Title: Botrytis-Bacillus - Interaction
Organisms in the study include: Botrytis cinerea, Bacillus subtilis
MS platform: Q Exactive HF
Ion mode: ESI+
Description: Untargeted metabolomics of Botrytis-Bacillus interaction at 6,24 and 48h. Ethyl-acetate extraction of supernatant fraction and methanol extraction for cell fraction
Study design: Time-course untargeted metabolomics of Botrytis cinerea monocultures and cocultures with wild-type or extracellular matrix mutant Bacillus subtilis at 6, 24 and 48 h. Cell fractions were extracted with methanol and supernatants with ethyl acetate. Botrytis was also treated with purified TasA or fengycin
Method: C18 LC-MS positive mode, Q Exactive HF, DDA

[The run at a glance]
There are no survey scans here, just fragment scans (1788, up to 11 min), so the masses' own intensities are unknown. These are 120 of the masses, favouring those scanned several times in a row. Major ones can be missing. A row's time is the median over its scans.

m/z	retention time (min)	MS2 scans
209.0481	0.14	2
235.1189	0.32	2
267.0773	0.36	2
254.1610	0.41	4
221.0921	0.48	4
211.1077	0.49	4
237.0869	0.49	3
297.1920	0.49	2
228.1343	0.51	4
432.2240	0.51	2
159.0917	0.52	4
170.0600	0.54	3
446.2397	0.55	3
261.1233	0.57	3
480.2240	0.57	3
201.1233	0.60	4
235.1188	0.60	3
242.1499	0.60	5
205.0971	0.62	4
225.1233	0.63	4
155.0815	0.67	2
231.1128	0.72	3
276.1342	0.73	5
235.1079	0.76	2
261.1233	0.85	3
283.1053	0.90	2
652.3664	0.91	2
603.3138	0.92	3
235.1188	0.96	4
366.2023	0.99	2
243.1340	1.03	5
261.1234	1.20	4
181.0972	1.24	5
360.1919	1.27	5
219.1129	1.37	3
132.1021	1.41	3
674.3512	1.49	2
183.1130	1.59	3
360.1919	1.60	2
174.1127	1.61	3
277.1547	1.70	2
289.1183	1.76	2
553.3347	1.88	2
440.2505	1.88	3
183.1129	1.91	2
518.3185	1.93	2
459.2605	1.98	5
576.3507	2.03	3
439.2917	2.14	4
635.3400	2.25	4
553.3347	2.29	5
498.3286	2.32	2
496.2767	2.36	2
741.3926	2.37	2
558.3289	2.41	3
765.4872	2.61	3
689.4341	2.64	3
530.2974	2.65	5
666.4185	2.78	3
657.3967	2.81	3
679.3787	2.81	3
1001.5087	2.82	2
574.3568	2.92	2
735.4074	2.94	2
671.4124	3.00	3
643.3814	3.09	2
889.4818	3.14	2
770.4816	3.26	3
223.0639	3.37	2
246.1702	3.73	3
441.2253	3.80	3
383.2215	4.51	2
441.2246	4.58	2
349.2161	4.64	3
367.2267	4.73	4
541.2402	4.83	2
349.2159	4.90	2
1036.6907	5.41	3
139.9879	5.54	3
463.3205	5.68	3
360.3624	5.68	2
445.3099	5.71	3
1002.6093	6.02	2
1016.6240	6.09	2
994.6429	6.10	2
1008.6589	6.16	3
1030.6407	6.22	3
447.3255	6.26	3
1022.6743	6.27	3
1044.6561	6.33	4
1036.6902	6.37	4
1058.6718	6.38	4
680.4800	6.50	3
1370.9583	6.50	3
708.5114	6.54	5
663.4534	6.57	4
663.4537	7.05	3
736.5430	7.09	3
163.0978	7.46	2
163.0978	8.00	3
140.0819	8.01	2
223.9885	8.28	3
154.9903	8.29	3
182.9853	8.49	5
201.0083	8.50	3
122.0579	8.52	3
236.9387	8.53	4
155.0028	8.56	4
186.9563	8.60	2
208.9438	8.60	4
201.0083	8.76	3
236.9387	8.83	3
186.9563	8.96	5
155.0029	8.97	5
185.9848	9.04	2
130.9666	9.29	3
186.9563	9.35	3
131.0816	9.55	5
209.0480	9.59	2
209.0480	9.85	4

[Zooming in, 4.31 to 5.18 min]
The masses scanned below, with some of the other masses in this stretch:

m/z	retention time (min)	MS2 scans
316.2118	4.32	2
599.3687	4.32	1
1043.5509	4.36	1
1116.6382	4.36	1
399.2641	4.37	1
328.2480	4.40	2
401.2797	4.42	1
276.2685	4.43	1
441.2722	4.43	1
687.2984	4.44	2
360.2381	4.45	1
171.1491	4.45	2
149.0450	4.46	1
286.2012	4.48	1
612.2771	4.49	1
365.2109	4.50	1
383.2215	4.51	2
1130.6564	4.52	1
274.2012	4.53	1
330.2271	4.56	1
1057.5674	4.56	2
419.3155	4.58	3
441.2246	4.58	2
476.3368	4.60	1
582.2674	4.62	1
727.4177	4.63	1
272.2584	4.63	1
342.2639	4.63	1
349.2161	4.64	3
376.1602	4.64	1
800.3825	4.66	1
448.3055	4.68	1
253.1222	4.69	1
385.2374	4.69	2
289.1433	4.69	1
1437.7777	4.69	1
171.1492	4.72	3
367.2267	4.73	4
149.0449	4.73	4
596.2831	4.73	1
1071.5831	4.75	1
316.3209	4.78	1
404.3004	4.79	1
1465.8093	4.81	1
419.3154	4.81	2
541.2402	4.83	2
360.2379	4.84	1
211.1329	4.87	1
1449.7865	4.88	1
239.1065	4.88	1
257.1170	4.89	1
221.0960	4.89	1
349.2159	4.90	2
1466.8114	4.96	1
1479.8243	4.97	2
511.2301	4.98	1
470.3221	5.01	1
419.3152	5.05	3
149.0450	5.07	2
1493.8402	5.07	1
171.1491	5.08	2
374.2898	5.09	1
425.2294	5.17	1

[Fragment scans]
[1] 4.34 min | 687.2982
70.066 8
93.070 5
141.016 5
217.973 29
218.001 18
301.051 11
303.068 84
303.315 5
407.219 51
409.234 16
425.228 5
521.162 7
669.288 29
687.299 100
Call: Tentatively CC1CCCC=CC=CC(O)CC(O)CC=CC=CC(OC2OC(COC(=O)CCC(=O)O)C(O)C(O)C2O)CC=CC=CC(=O)O1 or a related isomer (C34H48O13, [M+Na]+).
Fragment ions: 687.299 C34H48NaO13+ precursor; 669.288 C34H46NaO12+; 521.162 C23H30NaO12+; 407.219 C24H32NaO4+; 303.068 C10H16NaO9+; 141.016 C4H6NaO4+; 93.070 C7H9+
Ranked candidates for C34H48O13 [M+Na]+: CC1CCCC=CC=CC(O)CC(O)CC=CC=CC(OC2OC(COC(=O)CCC(=O)O)C(O)C(O)C2O)CC=CC=CC(=O)O1 (0.16); Macrolactin W, CC1CCCC=CC=CC(O)CC(O)CC=CC=CC(OC(=O)CCC(=O)OC2OC(CO)C(O)C(O)C2O)CC=CC=CC(=O)O1 (0.10); none of these (0.74)

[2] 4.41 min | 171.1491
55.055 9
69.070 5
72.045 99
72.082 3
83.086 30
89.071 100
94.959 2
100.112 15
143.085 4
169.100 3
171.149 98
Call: Likely formula C9H18N2O ([M+H]+, ion C9H19N2O+).
Fragment ions: 171.149 C9H19N2O+ precursor; 100.112 C6H14N+; 89.071 C3H9N2O+; 83.086 C6H11+; 72.045 C3H6NO+; 69.070 C5H9+; 55.055 C4H7+
Ranked candidates for C9H18N2O [M+H]+: 3-Cyclohexyl-1,1-dimethylurea, CN(C)C(=O)NC1CCCCC1 (0.28); none of these (0.72)

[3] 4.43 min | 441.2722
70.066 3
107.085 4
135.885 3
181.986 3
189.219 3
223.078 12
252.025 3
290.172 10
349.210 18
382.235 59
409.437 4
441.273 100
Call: Low-mass fragments fit 107.085 C8H11+, 70.066 C4H8N+.

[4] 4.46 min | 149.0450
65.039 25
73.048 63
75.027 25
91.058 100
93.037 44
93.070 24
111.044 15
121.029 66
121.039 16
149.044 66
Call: Low-mass fragments fit 111.044 C6H7O2+.

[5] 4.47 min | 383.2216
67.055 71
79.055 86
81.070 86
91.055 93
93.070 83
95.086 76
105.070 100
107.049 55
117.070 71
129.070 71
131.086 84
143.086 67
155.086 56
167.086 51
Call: The ion is C24H31O4+.
Fragment ions: 167.086 C13H11+; 155.086 C12H11+; 143.086 C11H11+; 131.086 C10H11+; 129.070 C10H9+; 117.070 C9H9+; 107.049 C7H7O+; 105.070 C8H9+; 95.086 C7H11+; 93.070 C7H9+; 91.055 C7H7+; 81.070 C6H9+; 79.055 C6H7+; 67.055 C5H7+

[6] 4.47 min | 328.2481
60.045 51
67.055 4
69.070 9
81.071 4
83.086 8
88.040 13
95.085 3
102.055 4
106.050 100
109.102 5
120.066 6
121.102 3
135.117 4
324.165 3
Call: Likely formula C18H33NO4 ([M+H]+, ion C18H34NO4+). Class: Carboxylic acids and derivatives.
Fragment ions: 120.066 C4H10NO3+; 109.102 C8H13+; 106.050 C3H8NO3+; 88.040 C3H6NO2+; 83.086 C6H11+; 81.071 C6H9+; 69.070 C5H9+; 67.055 C5H7+; 60.045 C2H6NO+

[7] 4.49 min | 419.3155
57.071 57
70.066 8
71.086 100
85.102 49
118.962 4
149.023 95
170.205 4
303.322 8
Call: Likely formula C26H42O4 ([M+H]+, ion C26H43O4+). Class: Benzene and substituted derivatives.
Fragment ions: 149.023 C8H5O3+; 85.102 C6H13+; 71.086 C5H11+; 57.071 C4H9+

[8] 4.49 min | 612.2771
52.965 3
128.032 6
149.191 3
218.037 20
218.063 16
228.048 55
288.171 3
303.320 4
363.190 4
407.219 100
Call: Formula candidates: C31H43NNaO10+, score 0.10.

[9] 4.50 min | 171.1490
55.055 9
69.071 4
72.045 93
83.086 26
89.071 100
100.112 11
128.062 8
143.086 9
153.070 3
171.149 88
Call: Likely formula C9H18N2O ([M+H]+, ion C9H19N2O+).
Fragment ions: 171.149 C9H19N2O+ precursor; 100.112 C6H14N+; 89.071 C3H9N2O+; 83.086 C6H11+; 72.045 C3H6NO+; 55.055 C4H7+
Ranked candidates for C9H18N2O [M+H]+: 3-Cyclohexyl-1,1-dimethylurea, CN(C)C(=O)NC1CCCCC1 (0.49); none of these (0.51)

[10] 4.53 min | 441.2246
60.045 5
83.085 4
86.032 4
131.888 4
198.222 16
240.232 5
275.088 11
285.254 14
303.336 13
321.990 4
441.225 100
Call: Ion formula probably C24H34NaO6+. A better scan would help confirm this.

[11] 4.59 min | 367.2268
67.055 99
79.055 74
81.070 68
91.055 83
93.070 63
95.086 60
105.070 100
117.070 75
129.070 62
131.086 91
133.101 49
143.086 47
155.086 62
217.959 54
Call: The ion is C24H31O3+.
Fragment ions: 155.086 C12H11+; 143.086 C11H11+; 133.101 C10H13+; 131.086 C10H11+; 129.070 C10H9+; 117.070 C9H9+; 105.070 C8H9+; 95.086 C7H11+; 93.070 C7H9+; 91.055 C7H7+; 81.070 C6H9+; 79.055 C6H7+; 67.055 C5H7+

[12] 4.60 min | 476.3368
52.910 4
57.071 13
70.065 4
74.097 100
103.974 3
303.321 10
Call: Formula candidates: C28H46NO5+, score 0.76. Top candidate: [M+H]+ of C28H45NO5. If C28H46NO5+: assigned product ions: 74.097 C4H12N+, 70.065 C4H8N+, 57.071 C4H9+.

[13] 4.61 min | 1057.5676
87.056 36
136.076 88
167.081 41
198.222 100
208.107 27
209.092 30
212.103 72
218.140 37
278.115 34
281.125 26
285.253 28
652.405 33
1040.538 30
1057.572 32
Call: Likely formula C49H76N12O14 ([M+H]+, ion C49H77N12O14+).
Fragment ions: 1057.572 C49H77N12O14+ precursor; 281.125 C12H17N4O4+; 212.103 C9H14N3O3+; 209.092 C10H13N2O3+; 208.107 C8H12N6O+•; 198.222 C13H28N+; 167.081 C8H11N2O2+; 136.076 C8H10NO+; 87.056 C3H7N2O+
Ranked candidates for C49H76N12O14 [M+H]+: Iturin A-4, CC(C)CCCCCCCCCC1CC(O)=NC(CC(N)=O)C(O)=NC(Cc2ccc(O)cc2)C(O)=NC(CC(N)=O)C(O)=NC(CCC(N)=O)C(=O)N2CCCC2C(O)=NC(CC(N)=O)C(O)=NC(CO)C(O)=N1 (0.16); C-15 iturin A, CCC(C)CCCCCCCCC1CC(=O)NC(CC(N)=O)C(=O)NC(Cc2ccc(O)cc2)C(=O)NC(CC(N)=O)C(=O)NC(CCC(N)=O)C(=O)N2CCCC2C(=O)NC(CC(N)=O)C(=O)NC(CO)C(=O)N1 (0.06); none of these (0.78)

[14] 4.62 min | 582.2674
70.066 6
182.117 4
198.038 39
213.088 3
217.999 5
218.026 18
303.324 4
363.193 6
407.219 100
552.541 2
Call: Likely formula C30H41NO9 ([M+Na]+, ion C30H41NNaO9+). Class: Carboxylic acids and derivatives.
Fragment ions: 407.219 C24H32NaO4+; 363.193 C22H28NaO3+; 198.038 C6H9NNaO5+; 70.066 C4H8N+
Ranked candidates for C30H41NO9 [M+Na]+: CC1CCCC=CC=CC(O)CC(O)CC=CC=CC(OC(=O)CCC(=O)NCC(=O)O)CC=CC=CC(=O)O1 (in silico) (0.19); none of these (0.81)

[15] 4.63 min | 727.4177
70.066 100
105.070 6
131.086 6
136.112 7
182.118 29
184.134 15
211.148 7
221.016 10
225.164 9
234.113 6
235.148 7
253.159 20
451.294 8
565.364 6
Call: Low-mass fragments fit 136.112 C9H14N+, 131.086 C10H11+, 105.070 C8H9+, 70.066 C4H8N+. Commonly read as 70.066 (proline immonium), though other structures fit.

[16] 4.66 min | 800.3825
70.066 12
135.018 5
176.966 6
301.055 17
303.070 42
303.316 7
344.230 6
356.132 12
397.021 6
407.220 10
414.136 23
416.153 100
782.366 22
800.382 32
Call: Likely formula C40H59NO14 ([M+Na]+, ion C40H59NNaO14+).
Fragment ions: 800.382 C40H59NNaO14+ precursor; 416.153 C16H27NNaO10+; 414.136 C16H25NNaO10+; 407.220 C24H32NaO4+; 356.132 C14H23NNaO8+; 303.070 C10H16NaO9+; 176.966 C4HO8+; 70.066 C4H8N+

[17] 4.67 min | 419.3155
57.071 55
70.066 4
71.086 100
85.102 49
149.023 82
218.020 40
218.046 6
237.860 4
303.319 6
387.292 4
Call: Likely formula C26H42O4 ([M+H]+, ion C26H43O4+). Class: Benzene and substituted derivatives.
Fragment ions: 149.023 C8H5O3+; 85.102 C6H13+; 71.086 C5H11+; 57.071 C4H9+

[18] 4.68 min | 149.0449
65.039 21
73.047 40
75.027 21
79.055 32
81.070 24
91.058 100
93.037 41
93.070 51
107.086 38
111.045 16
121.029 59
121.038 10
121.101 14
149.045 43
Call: Low-mass fragments fit 111.045 C6H7O2+, 79.055 C6H7+.

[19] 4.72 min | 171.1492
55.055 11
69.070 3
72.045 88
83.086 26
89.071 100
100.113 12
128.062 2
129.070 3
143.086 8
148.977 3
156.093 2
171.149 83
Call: Likely formula C9H18N2O ([M+H]+, ion C9H19N2O+).
Fragment ions: 171.149 C9H19N2O+ precursor; 100.113 C6H14N+; 89.071 C3H9N2O+; 83.086 C6H11+; 72.045 C3H6NO+; 55.055 C4H7+
Ranked candidates for C9H18N2O [M+H]+: 3-Cyclohexyl-1,1-dimethylurea, CN(C)C(=O)NC1CCCCC1 (0.28); none of these (0.72)

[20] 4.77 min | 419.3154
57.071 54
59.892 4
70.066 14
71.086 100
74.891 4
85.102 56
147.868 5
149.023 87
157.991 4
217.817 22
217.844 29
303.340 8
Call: Low-mass fragments fit 85.102 C6H13+, 71.086 C5H11+, 70.066 C4H8N+.

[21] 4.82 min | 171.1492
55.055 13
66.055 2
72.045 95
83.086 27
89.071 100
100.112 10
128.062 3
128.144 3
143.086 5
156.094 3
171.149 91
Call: Likely formula C9H18N2O ([M+H]+, ion C9H19N2O+).
Fragment ions: 171.149 C9H19N2O+ precursor; 100.112 C6H14N+; 89.071 C3H9N2O+; 83.086 C6H11+; 72.045 C3H6NO+; 55.055 C4H7+
Ranked candidates for C9H18N2O [M+H]+: 3-Cyclohexyl-1,1-dimethylurea, CN(C)C(=O)NC1CCCCC1 (0.28); none of these (0.72)

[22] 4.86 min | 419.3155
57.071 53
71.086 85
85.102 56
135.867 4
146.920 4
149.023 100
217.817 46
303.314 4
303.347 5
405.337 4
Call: Likely formula C26H42O4 ([M+H]+, ion C26H43O4+). Class: Benzene and substituted derivatives.
Fragment ions: 149.023 C8H5O3+; 85.102 C6H13+; 71.086 C5H11+; 57.071 C4H9+

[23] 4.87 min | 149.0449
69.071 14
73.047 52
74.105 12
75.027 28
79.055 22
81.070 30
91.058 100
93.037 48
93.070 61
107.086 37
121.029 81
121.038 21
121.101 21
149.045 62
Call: Low-mass fragments fit 79.055 C6H7+.

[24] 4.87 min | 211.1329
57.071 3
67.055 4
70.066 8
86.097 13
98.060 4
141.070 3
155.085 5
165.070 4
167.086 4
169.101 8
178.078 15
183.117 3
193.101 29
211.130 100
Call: Low-mass fragments fit 86.097 C5H12N+, 67.055 C5H7+, 57.071 C4H9+. Commonly read as 86.097 (leucine or isoleucine immonium), though other structures fit.

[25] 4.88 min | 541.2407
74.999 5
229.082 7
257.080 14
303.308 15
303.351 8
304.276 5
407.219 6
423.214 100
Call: Ion formula probably C28H38NaO9+.
Fragment ions: 423.214 C24H32NaO5+; 407.219 C24H32NaO4+; 257.080 C13H14NaO4+

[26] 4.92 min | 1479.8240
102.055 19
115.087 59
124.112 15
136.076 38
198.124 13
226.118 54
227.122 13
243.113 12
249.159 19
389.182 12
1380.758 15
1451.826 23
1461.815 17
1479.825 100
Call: Tentatively CCCCCCCCCCCCCCC(O)CC(=O)NC(CCC(=O)O)C(=O)NC(CCCN)C(=O)NC1Cc2ccc(cc2)OC(=O)C(C(C)CC)NC(=O)C(Cc2ccc(O)cc2)NC(=O)C(CCC(N)=O)NC(=O)C2CCCN2C(=O)C(C)NC(=O)C(CCC(=O)O)NC(=O)C(C(C)O)NC1=O or a related isomer (C73H112N12O20, [M+H]+). Class: Peptidomimetics. The selected precursor is its M+2 isotope peak.

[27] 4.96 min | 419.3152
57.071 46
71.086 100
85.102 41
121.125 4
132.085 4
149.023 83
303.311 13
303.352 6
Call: Likely formula C26H42O4 ([M+H]+, ion C26H43O4+). Class: Benzene and substituted derivatives.
Fragment ions: 149.023 C8H5O3+; 85.102 C6H13+; 71.086 C5H11+; 57.071 C4H9+

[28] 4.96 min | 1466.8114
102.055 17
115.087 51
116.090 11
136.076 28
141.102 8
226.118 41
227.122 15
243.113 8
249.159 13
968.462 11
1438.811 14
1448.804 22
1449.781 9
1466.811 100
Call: Ion formula probably C71H112N13O20+. This ion alone may not settle the call.
Fragment ions: 1448.804 C71H110N13O19+; 249.159 C14H21N2O2+; 243.113 C14H15N2O2+; 226.118 C10H16N3O3+; 141.102 C7H13N2O+; 136.076 C8H10NO+; 115.087 C5H11N2O+; 102.055 C4H8NO2+

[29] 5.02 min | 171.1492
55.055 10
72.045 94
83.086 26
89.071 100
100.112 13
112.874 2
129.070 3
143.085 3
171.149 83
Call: Likely formula C9H18N2O ([M+H]+, ion C9H19N2O+).
Fragment ions: 171.149 C9H19N2O+ precursor; 100.112 C6H14N+; 89.071 C3H9N2O+; 83.086 C6H11+; 72.045 C3H6NO+; 55.055 C4H7+
Ranked candidates for C9H18N2O [M+H]+: 3-Cyclohexyl-1,1-dimethylurea, CN(C)C(=O)NC1CCCCC1 (0.28); none of these (0.72)

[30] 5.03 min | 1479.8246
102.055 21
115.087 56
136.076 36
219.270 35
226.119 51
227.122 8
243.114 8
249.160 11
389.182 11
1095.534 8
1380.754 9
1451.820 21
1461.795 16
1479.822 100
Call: Tentatively CCCCCCCCCCCCCCC(O)CC(=O)NC(CCC(=O)O)C(=O)NC(CCCN)C(=O)NC1Cc2ccc(cc2)OC(=O)C(C(C)CC)NC(=O)C(Cc2ccc(O)cc2)NC(=O)C(CCC(N)=O)NC(=O)C2CCCN2C(=O)C(C)NC(=O)C(CCC(=O)O)NC(=O)C(C(C)O)NC1=O or a related isomer (C73H112N12O20, [M+H]+). Class: Peptidomimetics. The selected precursor is its M+2 isotope peak.

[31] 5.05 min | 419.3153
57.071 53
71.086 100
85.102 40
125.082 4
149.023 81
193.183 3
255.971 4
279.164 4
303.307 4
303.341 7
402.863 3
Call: Likely formula C26H42O4 ([M+H]+, ion C26H43O4+). Class: Benzene and substituted derivatives.
Fragment ions: 149.023 C8H5O3+; 85.102 C6H13+; 71.086 C5H11+; 57.071 C4H9+

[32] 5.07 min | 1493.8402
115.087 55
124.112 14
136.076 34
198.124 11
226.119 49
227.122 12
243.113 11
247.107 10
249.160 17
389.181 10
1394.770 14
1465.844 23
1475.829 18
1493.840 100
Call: Tentatively CCCCCCCCCCCCCCCC(O)CC(=O)NC(CCC(=O)O)C(=O)NC(CCCN)C(=O)NC1Cc2ccc(cc2)OC(=O)C(C(C)CC)NC(=O)C(Cc2ccc(O)cc2)NC(=O)C(CCC(N)=O)NC(=O)C2CCCN2C(=O)C(C)NC(=O)C(CCC(=O)O)NC(=O)C(C(C)O)NC1=O or a related isomer (C74H114N12O20, [M+H]+). Class: Peptidomimetics. The selected precursor is its M+2 isotope peak.

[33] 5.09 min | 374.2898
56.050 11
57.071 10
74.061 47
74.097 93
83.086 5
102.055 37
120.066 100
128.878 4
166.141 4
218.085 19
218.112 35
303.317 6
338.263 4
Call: Likely formula C20H39NO5 ([M+H]+, ion C20H40NO5+). Class: Carboxylic acids and derivatives.
Fragment ions: 120.066 C4H10NO3+; 102.055 C4H8NO2+; 83.086 C6H11+; 74.097 C4H12N+; 74.061 C3H8NO+; 57.071 C4H9+; 56.050 C3H6N+

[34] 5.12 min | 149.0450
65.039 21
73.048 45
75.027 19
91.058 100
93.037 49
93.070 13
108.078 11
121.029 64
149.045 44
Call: Unknown.

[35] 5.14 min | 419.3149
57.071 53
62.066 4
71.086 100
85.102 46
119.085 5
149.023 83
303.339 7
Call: Likely formula C26H42O4 ([M+H]+, ion C26H43O4+). Class: Benzene and substituted derivatives.
Fragment ions: 149.023 C8H5O3+; 119.085 C9H11+; 85.102 C6H13+; 71.086 C5H11+; 57.071 C4H9+

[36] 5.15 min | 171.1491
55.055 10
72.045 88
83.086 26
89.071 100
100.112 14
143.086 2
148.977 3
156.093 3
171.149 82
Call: Likely formula C9H18N2O ([M+H]+, ion C9H19N2O+).
Fragment ions: 171.149 C9H19N2O+ precursor; 100.112 C6H14N+; 89.071 C3H9N2O+; 83.086 C6H11+; 72.045 C3H6NO+; 55.055 C4H7+
Ranked candidates for C9H18N2O [M+H]+: 3-Cyclohexyl-1,1-dimethylurea, CN(C)C(=O)NC1CCCCC1 (0.28); none of these (0.72)

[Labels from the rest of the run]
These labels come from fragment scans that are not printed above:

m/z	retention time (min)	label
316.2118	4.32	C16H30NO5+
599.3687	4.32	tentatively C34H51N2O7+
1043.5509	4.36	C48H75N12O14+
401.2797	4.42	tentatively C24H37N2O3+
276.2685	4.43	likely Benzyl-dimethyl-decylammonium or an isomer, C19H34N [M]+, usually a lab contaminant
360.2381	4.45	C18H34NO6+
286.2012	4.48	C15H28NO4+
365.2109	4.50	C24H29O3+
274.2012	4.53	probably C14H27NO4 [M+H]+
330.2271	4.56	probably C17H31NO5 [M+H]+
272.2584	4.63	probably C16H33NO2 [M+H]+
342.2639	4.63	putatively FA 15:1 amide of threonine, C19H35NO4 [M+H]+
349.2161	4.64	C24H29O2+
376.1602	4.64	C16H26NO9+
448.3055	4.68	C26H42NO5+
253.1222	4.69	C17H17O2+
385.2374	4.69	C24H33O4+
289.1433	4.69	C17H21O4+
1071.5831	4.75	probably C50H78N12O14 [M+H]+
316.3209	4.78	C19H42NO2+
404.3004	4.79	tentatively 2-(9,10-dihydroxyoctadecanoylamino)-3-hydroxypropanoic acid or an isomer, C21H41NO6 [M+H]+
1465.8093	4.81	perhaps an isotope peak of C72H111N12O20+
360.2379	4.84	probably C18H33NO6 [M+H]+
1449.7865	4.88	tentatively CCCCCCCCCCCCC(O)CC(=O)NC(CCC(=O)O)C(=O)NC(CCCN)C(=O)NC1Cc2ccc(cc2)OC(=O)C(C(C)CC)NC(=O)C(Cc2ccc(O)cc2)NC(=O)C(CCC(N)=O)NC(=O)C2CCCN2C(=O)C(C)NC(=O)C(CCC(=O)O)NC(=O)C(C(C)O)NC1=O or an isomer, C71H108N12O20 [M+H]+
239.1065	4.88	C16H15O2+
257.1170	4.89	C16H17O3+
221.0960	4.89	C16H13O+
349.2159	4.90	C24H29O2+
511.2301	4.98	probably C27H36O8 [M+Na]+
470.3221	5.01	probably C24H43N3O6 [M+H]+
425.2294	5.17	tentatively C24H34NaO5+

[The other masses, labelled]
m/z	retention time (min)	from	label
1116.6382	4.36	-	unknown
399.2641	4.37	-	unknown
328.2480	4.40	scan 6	probably C18H33NO4 [M+H]+
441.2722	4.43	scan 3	unknown
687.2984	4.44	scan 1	tentatively CC1CCCC=CC=CC(O)CC(O)CC=CC=CC(OC2OC(COC(=O)CCC(=O)O)C(O)C(O)C2O)CC=CC=CC(=O)O1 or an isomer, C34H48O13 [M+Na]+
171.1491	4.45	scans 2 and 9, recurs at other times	probably C9H18N2O [M+H]+ (perhaps background, or a peak's tail)
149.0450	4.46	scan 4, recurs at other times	unknown (perhaps background, or a peak's tail)
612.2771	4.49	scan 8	unknown
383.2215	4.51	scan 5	C24H31O4+
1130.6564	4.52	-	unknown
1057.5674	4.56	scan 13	probably C49H76N12O14 [M+H]+
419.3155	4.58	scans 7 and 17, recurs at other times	probably C26H42O4 [M+H]+ (perhaps background, or a peak's tail)
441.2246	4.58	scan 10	tentatively C24H34NaO6+
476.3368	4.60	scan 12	unknown
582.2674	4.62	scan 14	probably C30H41NO9 [M+Na]+
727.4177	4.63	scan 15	unknown
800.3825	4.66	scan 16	probably C40H59NO14 [M+Na]+
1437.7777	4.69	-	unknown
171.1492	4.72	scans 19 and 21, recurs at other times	probably C9H18N2O [M+H]+ (perhaps background, or a peak's tail)
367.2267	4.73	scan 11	C24H31O3+
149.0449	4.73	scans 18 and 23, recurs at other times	unknown (perhaps background, or a peak's tail)
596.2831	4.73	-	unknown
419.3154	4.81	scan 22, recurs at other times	probably C26H42O4 [M+H]+ (perhaps background, or a peak's tail)
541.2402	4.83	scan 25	tentatively C28H38NaO9+
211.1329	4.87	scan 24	unknown
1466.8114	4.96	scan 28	tentatively C71H112N13O20+
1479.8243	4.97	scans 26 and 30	perhaps an isotope peak of C73H113N12O20+
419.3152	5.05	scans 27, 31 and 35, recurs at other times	probably C26H42O4 [M+H]+ (perhaps background, or a peak's tail)
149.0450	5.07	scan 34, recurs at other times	unknown (perhaps background, or a peak's tail)
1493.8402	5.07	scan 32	perhaps an isotope peak of C74H115N12O20+
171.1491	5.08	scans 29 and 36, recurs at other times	probably C9H18N2O [M+H]+ (perhaps background, or a peak's tail)
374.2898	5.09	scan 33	probably C20H39NO5 [M+H]+